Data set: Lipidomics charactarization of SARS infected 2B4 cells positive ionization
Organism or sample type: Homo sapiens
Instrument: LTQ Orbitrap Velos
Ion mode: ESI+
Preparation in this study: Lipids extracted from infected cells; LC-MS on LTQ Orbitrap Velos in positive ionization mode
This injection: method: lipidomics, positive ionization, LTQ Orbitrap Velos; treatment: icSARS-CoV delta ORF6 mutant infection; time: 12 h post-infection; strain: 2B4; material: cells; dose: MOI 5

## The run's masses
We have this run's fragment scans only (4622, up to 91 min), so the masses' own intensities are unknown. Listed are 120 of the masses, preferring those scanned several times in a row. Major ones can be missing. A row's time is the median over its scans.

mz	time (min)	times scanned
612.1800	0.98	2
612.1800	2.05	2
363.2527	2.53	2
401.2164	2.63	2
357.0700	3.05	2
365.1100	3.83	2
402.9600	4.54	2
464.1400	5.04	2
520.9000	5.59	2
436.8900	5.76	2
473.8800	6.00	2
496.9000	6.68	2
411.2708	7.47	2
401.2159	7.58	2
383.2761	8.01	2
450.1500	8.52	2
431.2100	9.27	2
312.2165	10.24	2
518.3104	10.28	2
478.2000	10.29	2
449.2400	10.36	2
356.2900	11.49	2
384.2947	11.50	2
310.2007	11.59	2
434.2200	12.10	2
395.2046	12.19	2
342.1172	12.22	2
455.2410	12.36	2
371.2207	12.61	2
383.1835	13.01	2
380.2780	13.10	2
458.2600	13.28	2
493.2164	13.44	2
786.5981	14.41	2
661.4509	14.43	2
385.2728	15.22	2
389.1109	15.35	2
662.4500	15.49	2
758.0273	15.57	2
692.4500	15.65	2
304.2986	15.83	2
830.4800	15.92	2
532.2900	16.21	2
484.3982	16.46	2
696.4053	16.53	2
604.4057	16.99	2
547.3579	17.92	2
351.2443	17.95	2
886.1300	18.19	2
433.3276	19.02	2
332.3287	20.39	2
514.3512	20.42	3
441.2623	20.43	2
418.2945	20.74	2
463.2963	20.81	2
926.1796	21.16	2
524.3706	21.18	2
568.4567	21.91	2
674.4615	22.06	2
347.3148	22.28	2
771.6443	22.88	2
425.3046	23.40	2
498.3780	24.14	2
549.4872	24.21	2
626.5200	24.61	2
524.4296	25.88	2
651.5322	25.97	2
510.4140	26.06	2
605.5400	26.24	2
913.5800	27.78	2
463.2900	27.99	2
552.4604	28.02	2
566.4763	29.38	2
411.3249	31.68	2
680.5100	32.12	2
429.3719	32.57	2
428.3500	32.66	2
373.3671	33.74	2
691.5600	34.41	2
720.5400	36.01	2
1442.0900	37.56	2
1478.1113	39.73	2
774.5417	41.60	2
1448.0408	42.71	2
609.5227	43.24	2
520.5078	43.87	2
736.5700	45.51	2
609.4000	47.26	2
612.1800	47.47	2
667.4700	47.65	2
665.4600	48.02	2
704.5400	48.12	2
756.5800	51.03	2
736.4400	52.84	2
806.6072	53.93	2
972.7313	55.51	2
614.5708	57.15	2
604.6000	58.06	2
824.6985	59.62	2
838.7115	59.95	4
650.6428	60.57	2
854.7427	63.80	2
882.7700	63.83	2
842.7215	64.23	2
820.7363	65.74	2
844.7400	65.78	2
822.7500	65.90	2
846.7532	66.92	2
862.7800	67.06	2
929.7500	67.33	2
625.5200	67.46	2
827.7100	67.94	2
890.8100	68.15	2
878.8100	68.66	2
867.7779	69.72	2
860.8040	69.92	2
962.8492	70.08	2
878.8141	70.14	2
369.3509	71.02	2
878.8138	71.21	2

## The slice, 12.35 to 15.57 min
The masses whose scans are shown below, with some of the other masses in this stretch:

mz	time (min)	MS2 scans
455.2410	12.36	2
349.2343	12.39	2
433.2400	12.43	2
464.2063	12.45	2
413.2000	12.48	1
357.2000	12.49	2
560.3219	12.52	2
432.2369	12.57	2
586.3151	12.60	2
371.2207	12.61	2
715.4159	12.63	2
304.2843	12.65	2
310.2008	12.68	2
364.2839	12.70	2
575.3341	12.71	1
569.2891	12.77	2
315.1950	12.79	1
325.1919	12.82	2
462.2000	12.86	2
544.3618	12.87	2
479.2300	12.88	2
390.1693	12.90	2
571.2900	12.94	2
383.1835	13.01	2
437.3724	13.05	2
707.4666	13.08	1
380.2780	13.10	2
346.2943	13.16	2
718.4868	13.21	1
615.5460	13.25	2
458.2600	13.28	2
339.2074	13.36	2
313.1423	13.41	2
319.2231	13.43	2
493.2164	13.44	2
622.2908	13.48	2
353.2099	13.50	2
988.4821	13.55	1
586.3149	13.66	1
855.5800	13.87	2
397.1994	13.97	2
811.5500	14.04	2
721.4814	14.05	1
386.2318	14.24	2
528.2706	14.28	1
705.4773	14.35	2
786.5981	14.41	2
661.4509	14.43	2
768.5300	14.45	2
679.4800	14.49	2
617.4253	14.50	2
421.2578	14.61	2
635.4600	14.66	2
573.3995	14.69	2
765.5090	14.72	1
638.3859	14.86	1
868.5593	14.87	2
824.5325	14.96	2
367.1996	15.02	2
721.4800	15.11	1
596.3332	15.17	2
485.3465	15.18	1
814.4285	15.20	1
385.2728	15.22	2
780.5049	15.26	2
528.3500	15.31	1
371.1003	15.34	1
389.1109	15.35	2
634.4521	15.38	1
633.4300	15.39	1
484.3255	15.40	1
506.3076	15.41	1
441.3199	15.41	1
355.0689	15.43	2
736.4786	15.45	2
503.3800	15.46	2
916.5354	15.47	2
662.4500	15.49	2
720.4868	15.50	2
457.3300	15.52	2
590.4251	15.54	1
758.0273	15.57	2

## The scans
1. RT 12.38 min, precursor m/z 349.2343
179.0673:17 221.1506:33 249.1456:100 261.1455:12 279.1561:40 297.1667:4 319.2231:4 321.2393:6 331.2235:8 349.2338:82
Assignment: Tentative formulas, best first: C19H34NaO4+, score 0.33. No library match.

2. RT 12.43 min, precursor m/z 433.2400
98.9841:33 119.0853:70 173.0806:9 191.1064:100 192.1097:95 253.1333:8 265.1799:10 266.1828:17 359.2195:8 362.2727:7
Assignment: Low-mass fragments fit 119.0853 C9H11+. No confident formula. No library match.

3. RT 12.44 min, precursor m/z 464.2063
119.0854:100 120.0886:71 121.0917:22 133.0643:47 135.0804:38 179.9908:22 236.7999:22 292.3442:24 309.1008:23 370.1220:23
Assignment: Low-mass fragments fit 135.0804 C9H11O+, 119.0854 C9H11+. No confident formula. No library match.

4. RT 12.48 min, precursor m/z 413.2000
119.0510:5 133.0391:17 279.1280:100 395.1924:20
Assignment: C27H26FN2O+ fits the precursor's mass; [M+H]+ of C27H25FN2O. Structure not assigned.
Assigned peaks:
  395.1924 = C27H24FN2+
  279.1280 = C18H16FN2+
  133.0391 = C7H5N2O+

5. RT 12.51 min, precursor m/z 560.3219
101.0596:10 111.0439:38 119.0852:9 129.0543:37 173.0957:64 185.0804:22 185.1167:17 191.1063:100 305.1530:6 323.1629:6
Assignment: Ion C31H46NO8+, likely [M+NH4]+ of C31H42O8; structure open. Estimated probability 0.72.
Assigned peaks:
  323.1629 = C21H23O3+
  305.1530 = C21H21O2+
  191.1063 = C12H15O2+
  185.1167 = C10H17O3+
  185.0804 = C9H13O4+
  173.0957 = C12H13O+
  129.0543 = C6H9O3+
  119.0852 = C9H11+
  111.0439 = C6H7O2+
  101.0596 = C5H9O2+

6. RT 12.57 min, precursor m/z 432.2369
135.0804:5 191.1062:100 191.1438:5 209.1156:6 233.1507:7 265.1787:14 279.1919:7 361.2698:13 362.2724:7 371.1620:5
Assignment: Tentatively CC(C)(c1ccc(OCC(O)COCC2CO2)cc1)c1ccc(OCC2CO2)cc1 or a related isomer (C24H30O6, [M+NH4]+). Estimated probability 0.51. Class: Benzene and substituted derivatives.
Assigned peaks:
  265.1787 = C16H25O3+
  191.1438 = C13H19O+
  191.1062 = C12H15O2+
  135.0804 = C9H11O+
Possible structures for C24H30O6 [M+NH4]+ (probability):
  CC(C)(c1ccc(OCC(O)COCC2CO2)cc1)c1ccc(OCC2CO2)cc1: 0.14
  none of these: 0.86

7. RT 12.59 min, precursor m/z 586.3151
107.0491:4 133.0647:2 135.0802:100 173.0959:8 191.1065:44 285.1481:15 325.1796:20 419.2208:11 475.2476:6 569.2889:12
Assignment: Ion C36H44NO6+, likely [M+NH4]+ of C36H40O6; structure open. Estimated probability 0.99. Class: Benzene and substituted derivatives.
Assigned peaks:
  569.2889 = C36H41O6+
  475.2476 = C30H35O5+
  419.2208 = C27H31O4+
  325.1796 = C21H25O3+
  285.1481 = C18H21O3+
  191.1065 = C12H15O2+
  173.0959 = C12H13O+
  135.0802 = C9H11O+
Possible structures for C36H40O6 [M+NH4]+ (probability):
  CC(C)(c1ccc(O)cc1)c1ccc(OCC(O)COc2ccc(C(C)(C)c3ccc(OCC4CO4)cc3)cc2)cc1: 0.56
  CC1(C)c2ccc(cc2)OCC(O)COc2ccc(cc2)C(C)(C)c2ccc(cc2)OCC(O)COc2ccc1cc2: 0.12
  none of these: 0.32

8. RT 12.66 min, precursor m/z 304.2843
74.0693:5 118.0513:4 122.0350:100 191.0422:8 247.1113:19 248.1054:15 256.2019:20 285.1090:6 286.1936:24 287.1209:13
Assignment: Best ion formula, uncertain: C17H38NO3+. A better scan would help confirm this.

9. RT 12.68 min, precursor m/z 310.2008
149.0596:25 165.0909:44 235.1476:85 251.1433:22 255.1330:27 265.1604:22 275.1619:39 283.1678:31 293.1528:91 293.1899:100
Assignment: The ion is C17H28NO4+. A better scan would help confirm this. Some main peaks are unassigned, so the spectrum may be mixed.

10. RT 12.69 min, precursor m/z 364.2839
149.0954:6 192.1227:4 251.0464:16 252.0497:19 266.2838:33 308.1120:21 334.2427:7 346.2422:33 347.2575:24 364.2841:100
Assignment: Best ion formula, uncertain: C22H38NO3+.

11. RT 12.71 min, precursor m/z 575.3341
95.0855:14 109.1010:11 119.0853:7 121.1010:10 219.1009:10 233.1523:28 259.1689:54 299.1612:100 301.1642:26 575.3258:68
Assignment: Low-mass fragments fit 121.1010 C9H13+, 119.0853 C9H11+, 109.1010 C8H13+, 95.0855 C7H11+. No confident formula. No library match.

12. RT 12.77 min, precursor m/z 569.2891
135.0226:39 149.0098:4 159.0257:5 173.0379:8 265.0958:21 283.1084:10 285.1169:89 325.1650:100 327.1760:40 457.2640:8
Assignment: Best ion formula, uncertain: C36H41O6+. A better scan would help confirm this.

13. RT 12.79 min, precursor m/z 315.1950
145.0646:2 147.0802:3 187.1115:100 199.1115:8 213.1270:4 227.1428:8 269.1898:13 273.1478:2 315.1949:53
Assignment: [M+H]+, C20H26O3, CC(C)c1ccc2c(c1)C(=O)CC1C(C)(C(=O)O)CCCC21C, 1,4a-dimethyl-9-oxo-7-propan-2-yl-3,4,10,10a-tetrahydro-2H-phenanthrene-1-carboxylic acid [level 2].
Assigned peaks:
  315.1949 = precursor
  273.1478 = C17H21O3+
  269.1898 = C19H25O+
  227.1428 = C16H19O+
  213.1270 = C15H17O+
  199.1115 = C14H15O+
  187.1115 = C13H15O+
  147.0802 = C10H11O+
  145.0646 = C10H9O+

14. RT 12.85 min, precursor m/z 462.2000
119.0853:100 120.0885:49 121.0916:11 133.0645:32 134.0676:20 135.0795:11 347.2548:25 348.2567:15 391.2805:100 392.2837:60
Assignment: Best ion formula, uncertain: C26H28N3O5+. A better scan would help confirm this. Estimated probability 0.77.
Assigned peaks:
  135.0795 = C9H11O+
  133.0645 = C9H9O+
  119.0853 = C9H11+

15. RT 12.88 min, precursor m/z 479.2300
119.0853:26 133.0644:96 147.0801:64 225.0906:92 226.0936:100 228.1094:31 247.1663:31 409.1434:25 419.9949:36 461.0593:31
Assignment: Low-mass fragments fit 119.0853 C9H11+. No confident formula. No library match.

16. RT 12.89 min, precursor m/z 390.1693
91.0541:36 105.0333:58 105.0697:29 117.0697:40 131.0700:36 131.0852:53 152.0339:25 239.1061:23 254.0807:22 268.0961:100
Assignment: Ion C24H24NO4+, likely [M+H]+ of C24H23NO4; structure open. Estimated probability 0.89.
Assigned peaks:
  268.0961 = C16H14NO3+
  254.0807 = C15H12NO3+
  239.1061 = C16H15O2+
  152.0339 = C7H6NO3+
  131.0852 = C10H11+
  131.0700 = C6H11O3+
  117.0697 = C9H9+
  105.0697 = C8H9+
  105.0333 = C7H5O+
  91.0541 = C7H7+

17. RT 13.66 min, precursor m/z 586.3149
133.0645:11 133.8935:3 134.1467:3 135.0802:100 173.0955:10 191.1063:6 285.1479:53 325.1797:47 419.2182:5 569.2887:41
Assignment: The ion is C36H44NO6+. Estimated probability 0.98.
Assigned peaks:
  569.2887 = C36H41O6+
  325.1797 = C21H25O3+
  285.1479 = C18H21O3+
  191.1063 = C12H15O2+
  173.0955 = C12H13O+
  135.0802 = C9H11O+
  133.0645 = C9H9O+

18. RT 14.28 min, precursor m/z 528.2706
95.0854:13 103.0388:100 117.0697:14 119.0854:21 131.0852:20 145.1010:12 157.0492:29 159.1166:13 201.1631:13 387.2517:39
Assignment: The ion is C26H43NO8P+. Estimated probability 0.92.
Assigned peaks:
  387.2517 = C24H35O4+
  201.1631 = C15H21+
  159.1166 = C12H15+
  157.0492 = C7H9O4+
  145.1010 = C11H13+
  131.0852 = C10H11+
  119.0854 = C9H11+
  117.0697 = C9H9+
  103.0388 = C4H7O3+
  95.0854 = C7H11+

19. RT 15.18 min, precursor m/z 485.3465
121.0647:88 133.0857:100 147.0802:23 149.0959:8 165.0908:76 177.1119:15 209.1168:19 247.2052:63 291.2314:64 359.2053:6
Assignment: Ion C27H49O7+, likely [M+H]+ of C27H48O7; structure open. Estimated probability 0.98.
Assigned peaks:
  359.2053 = C18H31O7+
  291.2314 = C19H31O2+
  247.2052 = C17H27O+
  209.1168 = C12H17O3+
  165.0908 = C10H13O2+
  149.0959 = C10H13O+
  147.0802 = C10H11O+
  121.0647 = C8H9O+
Possible structures for C27H48O7 [M+H]+ (probability):
  CCCCCCCCCc1ccc(OCCOCCOCCOCCOCCOCCO)cc1: 0.44
  CCCCCCC(C)(C)c1ccc(OCCOCCOCCOCCOCCOCCO)cc1: 0.11
  CCCCCCCCCc1ccccc1OCCOCCOCCOCCOCCOCCO: 0.09
  CCC(C)CCC(CC)c1ccc(OCCOCCOCCOCCOCCOCCO)cc1: 0.05
  none of these: 0.31

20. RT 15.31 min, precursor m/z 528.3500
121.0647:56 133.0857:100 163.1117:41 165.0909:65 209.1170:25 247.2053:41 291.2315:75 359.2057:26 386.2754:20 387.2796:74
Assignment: Low-mass fragments fit 163.1117 C11H15O+, 133.0857 C6H13O3+, 121.0647 C8H9O+. No confident formula. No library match.

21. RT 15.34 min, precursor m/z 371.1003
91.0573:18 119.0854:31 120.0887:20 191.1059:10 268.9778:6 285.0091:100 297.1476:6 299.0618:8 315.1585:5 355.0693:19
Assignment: Likely siloxane background ion. A better scan would help confirm this. Estimated probability 0.93.

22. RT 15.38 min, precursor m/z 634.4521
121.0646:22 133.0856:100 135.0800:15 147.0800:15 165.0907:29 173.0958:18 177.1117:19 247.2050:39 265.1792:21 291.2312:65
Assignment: Nonoxynol-9, CCCCCCCCCc1ccc(OCCOCCOCCOCCOCCOCCOCCOCCOCCO)cc1 or a close isomer (C33H60O10, [M+NH4]+). Estimated probability 0.95.
Assigned peaks:
  291.2312 = C19H31O2+
  265.1792 = C16H25O3+
  247.2050 = C17H27O+
  177.1117 = C8H17O4+
  173.0958 = C12H13O+
  165.0907 = C10H13O2+
  147.0800 = C10H11O+
  135.0800 = C9H11O+
  133.0856 = C6H13O3+
  121.0646 = C8H9O+
Possible structures for C33H60O10 [M+NH4]+ (probability):
  Nonoxynol-9, CCCCCCCCCc1ccc(OCCOCCOCCOCCOCCOCCOCCOCCOCCO)cc1: 0.40
  CCC(C)CCC(CC)c1ccc(OCCOCCOCCOCCOCCOCCOCCOCCOCCO)cc1: 0.07
  CCC(C)CC(C)(CC)c1ccc(OCCOCCOCCOCCOCCOCCOCCOCCOCCO)cc1: 0.06
  CCCCCCC(C)(C)c1ccc(OCCOCCOCCOCCOCCOCCOCCOCCOCCO)cc1: 0.05
  none of these: 0.42

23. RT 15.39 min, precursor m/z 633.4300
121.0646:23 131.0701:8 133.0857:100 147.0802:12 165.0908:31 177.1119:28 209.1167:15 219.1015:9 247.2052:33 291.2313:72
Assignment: Best ion formula, uncertain: C32H61N2O10+. Estimated probability 0.57.
Assigned peaks:
  291.2313 = C19H31O2+
  247.2052 = C17H27O+
  219.1015 = C13H15O3+
  209.1167 = C12H17O3+
  177.1119 = C8H17O4+
  165.0908 = C10H13O2+
  147.0802 = C10H11O+
  133.0857 = C6H13O3+
  131.0701 = C6H11O3+
  121.0646 = C8H9O+
Possible structures for C32H57NO10 [M+NH4]+ (probability):
  CCCCCCCCCc1ccc(OCCOCCOCCOCCOCCOCCOCCOCCOC(N)=O)cc1 (in silico): 0.18
  none of these: 0.82

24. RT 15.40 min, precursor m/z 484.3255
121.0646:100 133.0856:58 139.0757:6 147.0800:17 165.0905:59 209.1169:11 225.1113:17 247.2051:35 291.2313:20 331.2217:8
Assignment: Low-mass fragments fit 139.0757 C8H11O2+, 121.0646 C8H9O+. No confident formula. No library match.

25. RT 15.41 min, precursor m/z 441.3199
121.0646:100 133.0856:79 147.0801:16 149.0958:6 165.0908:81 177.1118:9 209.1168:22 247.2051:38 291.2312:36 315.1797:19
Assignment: Ion C25H45O6+, likely [M+H]+ of C25H44O6; structure open. Estimated probability 0.94.
Assigned peaks:
  315.1797 = C16H27O6+
  291.2312 = C19H31O2+
  247.2051 = C17H27O+
  209.1168 = C12H17O3+
  165.0908 = C10H13O2+
  149.0958 = C10H13O+
  147.0801 = C10H11O+
  121.0646 = C8H9O+
Possible structures for C25H44O6 [M+H]+ (probability):
  CCCCCCC(C)(C)c1ccc(OCCOCCOCCOCCOCCO)cc1: 0.23
  CCCCCCCCCc1ccc(OCCOCCOCCOCCOCCO)cc1: 0.22
  none of these: 0.55

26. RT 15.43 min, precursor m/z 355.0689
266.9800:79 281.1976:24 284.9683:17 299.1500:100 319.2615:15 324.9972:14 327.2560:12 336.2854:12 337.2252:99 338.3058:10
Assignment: Likely siloxane background ion. A better scan would help confirm this. Estimated probability 0.93.

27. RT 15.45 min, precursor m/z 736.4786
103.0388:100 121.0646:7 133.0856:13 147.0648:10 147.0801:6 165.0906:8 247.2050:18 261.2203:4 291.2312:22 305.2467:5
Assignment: Best ion formula, uncertain: C37H70NO13+. A better scan would help confirm this. Estimated probability 0.51.
Assigned peaks:
  305.2467 = C20H33O2+
  291.2312 = C19H31O2+
  261.2203 = C18H29O+
  247.2050 = C17H27O+
  165.0906 = C10H13O2+
  147.0801 = C10H11O+
  147.0648 = C6H11O4+
  133.0856 = C6H13O3+
  121.0646 = C8H9O+
  103.0388 = C4H7O3+
Possible structures for C37H66O13 [M+NH4]+ (probability):
  CCCCCCCCCc1ccc(OCCOCCOCCOCCOCCOCCOCCOCCOCCOCCOCC(=O)O)cc1: 0.20
  CCC(C)CCC(CC)c1ccc(OCCOCCOCCOCCOCCOCCOCCOCCOCCOCCOCC(=O)O)cc1: 0.03
  none of these: 0.77

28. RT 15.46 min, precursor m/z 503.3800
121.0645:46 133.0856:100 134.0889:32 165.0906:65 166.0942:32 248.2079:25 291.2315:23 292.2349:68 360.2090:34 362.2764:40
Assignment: Low-mass fragments fit 121.0645 C8H9O+. No confident formula. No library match.

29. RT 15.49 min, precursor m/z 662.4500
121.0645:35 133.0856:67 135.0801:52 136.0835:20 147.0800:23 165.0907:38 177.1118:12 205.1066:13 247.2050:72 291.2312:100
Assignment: Low-mass fragments fit 121.0645 C8H9O+. No confident formula. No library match.

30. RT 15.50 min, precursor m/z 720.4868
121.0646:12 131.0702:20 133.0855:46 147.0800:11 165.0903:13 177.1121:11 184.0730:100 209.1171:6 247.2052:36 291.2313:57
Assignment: Low-mass fragments fit 131.0702 C6H11O3+, 121.0646 C8H9O+. No confident formula. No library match.

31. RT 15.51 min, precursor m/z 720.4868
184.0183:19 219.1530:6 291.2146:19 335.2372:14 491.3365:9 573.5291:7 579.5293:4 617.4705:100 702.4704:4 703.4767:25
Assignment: Best ion formula, uncertain: C36H67N5NaO8+.

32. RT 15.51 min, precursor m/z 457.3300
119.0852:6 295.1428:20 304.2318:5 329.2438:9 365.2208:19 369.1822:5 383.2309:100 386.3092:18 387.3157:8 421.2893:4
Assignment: Best ion formula, uncertain: C29H45O4+. Some main peaks are unassigned, so the spectrum may be mixed.

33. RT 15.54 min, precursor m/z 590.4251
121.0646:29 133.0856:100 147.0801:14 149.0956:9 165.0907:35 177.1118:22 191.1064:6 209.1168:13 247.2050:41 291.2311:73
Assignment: Tentatively CCCCCCCCCc1ccc(OCCOCCOCCOCCOCCOCCOCCOCCO)cc1 or a related isomer (C31H56O9, [M+NH4]+). Estimated probability 0.52.
Assigned peaks:
  291.2311 = C19H31O2+
  247.2050 = C17H27O+
  209.1168 = C12H17O3+
  191.1064 = C12H15O2+
  165.0907 = C10H13O2+
  149.0956 = C10H13O+
  147.0801 = C10H11O+
  121.0646 = C8H9O+
Possible structures for C31H56O9 [M+NH4]+ (probability):
  CCCCCCCCCc1ccc(OCCOCCOCCOCCOCCOCCOCCOCCO)cc1: 0.26
  CCCCCCC(C)(C)c1ccc(OCCOCCOCCOCCOCCOCCOCCOCCO)cc1: 0.06
  CCC(C)CCC(CC)c1ccc(OCCOCCOCCOCCOCCOCCOCCOCCO)cc1: 0.04
  CCCCC(CCCC)c1ccc(OCCOCCOCCOCCOCCOCCOCCOCCO)cc1: 0.04
  CCCCCC(C)(CC)c1ccc(OCCOCCOCCOCCOCCOCCOCCOCCO)cc1: 0.03
  none of these: 0.57

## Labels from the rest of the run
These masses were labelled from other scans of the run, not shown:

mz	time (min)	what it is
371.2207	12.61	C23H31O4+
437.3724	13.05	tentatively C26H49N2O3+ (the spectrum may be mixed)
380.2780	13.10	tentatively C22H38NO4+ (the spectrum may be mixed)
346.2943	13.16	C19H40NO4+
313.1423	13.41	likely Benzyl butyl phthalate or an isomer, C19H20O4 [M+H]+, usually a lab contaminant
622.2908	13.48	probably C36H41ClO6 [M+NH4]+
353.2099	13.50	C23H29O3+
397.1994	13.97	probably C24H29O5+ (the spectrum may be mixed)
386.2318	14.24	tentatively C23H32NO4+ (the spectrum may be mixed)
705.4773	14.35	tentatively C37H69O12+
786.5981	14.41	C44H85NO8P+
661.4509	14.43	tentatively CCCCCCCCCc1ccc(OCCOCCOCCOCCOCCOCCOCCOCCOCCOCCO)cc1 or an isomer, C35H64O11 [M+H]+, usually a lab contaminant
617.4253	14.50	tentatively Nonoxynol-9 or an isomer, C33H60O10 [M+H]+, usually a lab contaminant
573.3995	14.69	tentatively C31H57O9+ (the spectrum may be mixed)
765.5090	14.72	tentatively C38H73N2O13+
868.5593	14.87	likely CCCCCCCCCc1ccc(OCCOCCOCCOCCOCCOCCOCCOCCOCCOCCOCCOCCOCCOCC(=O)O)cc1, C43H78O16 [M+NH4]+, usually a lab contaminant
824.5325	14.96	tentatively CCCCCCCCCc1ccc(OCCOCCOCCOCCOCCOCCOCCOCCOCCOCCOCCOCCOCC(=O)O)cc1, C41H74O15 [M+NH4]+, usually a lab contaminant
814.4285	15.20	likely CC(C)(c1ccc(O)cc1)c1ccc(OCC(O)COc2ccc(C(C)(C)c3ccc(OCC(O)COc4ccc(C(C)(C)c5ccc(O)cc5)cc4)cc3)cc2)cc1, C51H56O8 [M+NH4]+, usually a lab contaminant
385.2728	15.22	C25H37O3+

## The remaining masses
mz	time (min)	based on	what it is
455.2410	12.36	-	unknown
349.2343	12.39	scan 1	unknown
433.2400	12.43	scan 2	unknown
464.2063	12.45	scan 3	unknown
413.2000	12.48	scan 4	probably C27H25FN2O [M+H]+
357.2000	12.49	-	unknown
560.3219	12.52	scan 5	probably C31H42O8 [M+NH4]+
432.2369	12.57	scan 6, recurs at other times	tentatively CC(C)(c1ccc(OCC(O)COCC2CO2)cc1)c1ccc(OCC2CO2)cc1 or an isomer, C24H30O6 [M+NH4]+ (perhaps background, or a peak's tail)
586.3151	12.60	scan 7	probably C36H40O6 [M+NH4]+
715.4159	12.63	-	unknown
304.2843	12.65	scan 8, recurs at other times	tentatively C17H38NO3+ (perhaps background, or a peak's tail)
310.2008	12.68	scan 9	probably C17H28NO4+ (the spectrum may be mixed)
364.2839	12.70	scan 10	tentatively C22H38NO3+
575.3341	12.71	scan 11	unknown
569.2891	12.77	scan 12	tentatively C36H41O6+
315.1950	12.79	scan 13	putatively 1,4a-dimethyl-9-oxo-7-propan-2-yl-3,4,10,10a-tetrahydro-2H-phenanthrene-1-carboxylic acid, C20H26O3 [M+H]+
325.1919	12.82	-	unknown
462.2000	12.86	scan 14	tentatively C26H28N3O5+
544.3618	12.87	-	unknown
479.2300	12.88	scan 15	unknown
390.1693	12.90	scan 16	probably C24H23NO4 [M+H]+
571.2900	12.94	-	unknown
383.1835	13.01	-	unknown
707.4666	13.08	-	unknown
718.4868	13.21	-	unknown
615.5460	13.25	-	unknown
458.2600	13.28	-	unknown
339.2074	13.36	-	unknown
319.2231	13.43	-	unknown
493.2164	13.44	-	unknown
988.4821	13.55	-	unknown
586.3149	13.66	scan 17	C36H44NO6+
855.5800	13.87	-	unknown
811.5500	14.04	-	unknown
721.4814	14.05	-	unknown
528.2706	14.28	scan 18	C26H43NO8P+
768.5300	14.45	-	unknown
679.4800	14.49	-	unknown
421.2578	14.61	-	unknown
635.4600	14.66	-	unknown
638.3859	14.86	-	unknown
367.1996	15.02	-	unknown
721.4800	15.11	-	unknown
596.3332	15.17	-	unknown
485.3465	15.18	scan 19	probably C27H48O7 [M+H]+
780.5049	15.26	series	likely a PEG-type polymer or detergent, one of a series 44.026 Da apart in neutral mass
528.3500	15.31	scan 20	unknown
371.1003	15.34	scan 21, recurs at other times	probably a siloxane background ion (perhaps background, or a peak's tail)
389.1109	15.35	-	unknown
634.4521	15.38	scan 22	Nonoxynol-9 or an isomer, C33H60O10 [M+NH4]+, usually a lab contaminant
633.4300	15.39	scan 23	tentatively C32H61N2O10+
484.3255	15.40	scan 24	unknown
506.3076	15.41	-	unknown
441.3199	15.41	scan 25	probably C25H44O6 [M+H]+
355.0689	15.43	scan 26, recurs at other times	probably a siloxane background ion (perhaps background, or a peak's tail)
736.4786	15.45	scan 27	tentatively C37H70NO13+, in a PEG-type series, so probably a contaminant
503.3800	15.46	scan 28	unknown
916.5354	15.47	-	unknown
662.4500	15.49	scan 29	unknown
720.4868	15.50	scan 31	tentatively C36H67N5NaO8+
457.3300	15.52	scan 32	tentatively C29H45O4+ (the spectrum may be mixed)
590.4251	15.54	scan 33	tentatively CCCCCCCCCc1ccc(OCCOCCOCCOCCOCCOCCOCCOCCO)cc1 or an isomer, C31H56O9 [M+NH4]+, usually a lab contaminant
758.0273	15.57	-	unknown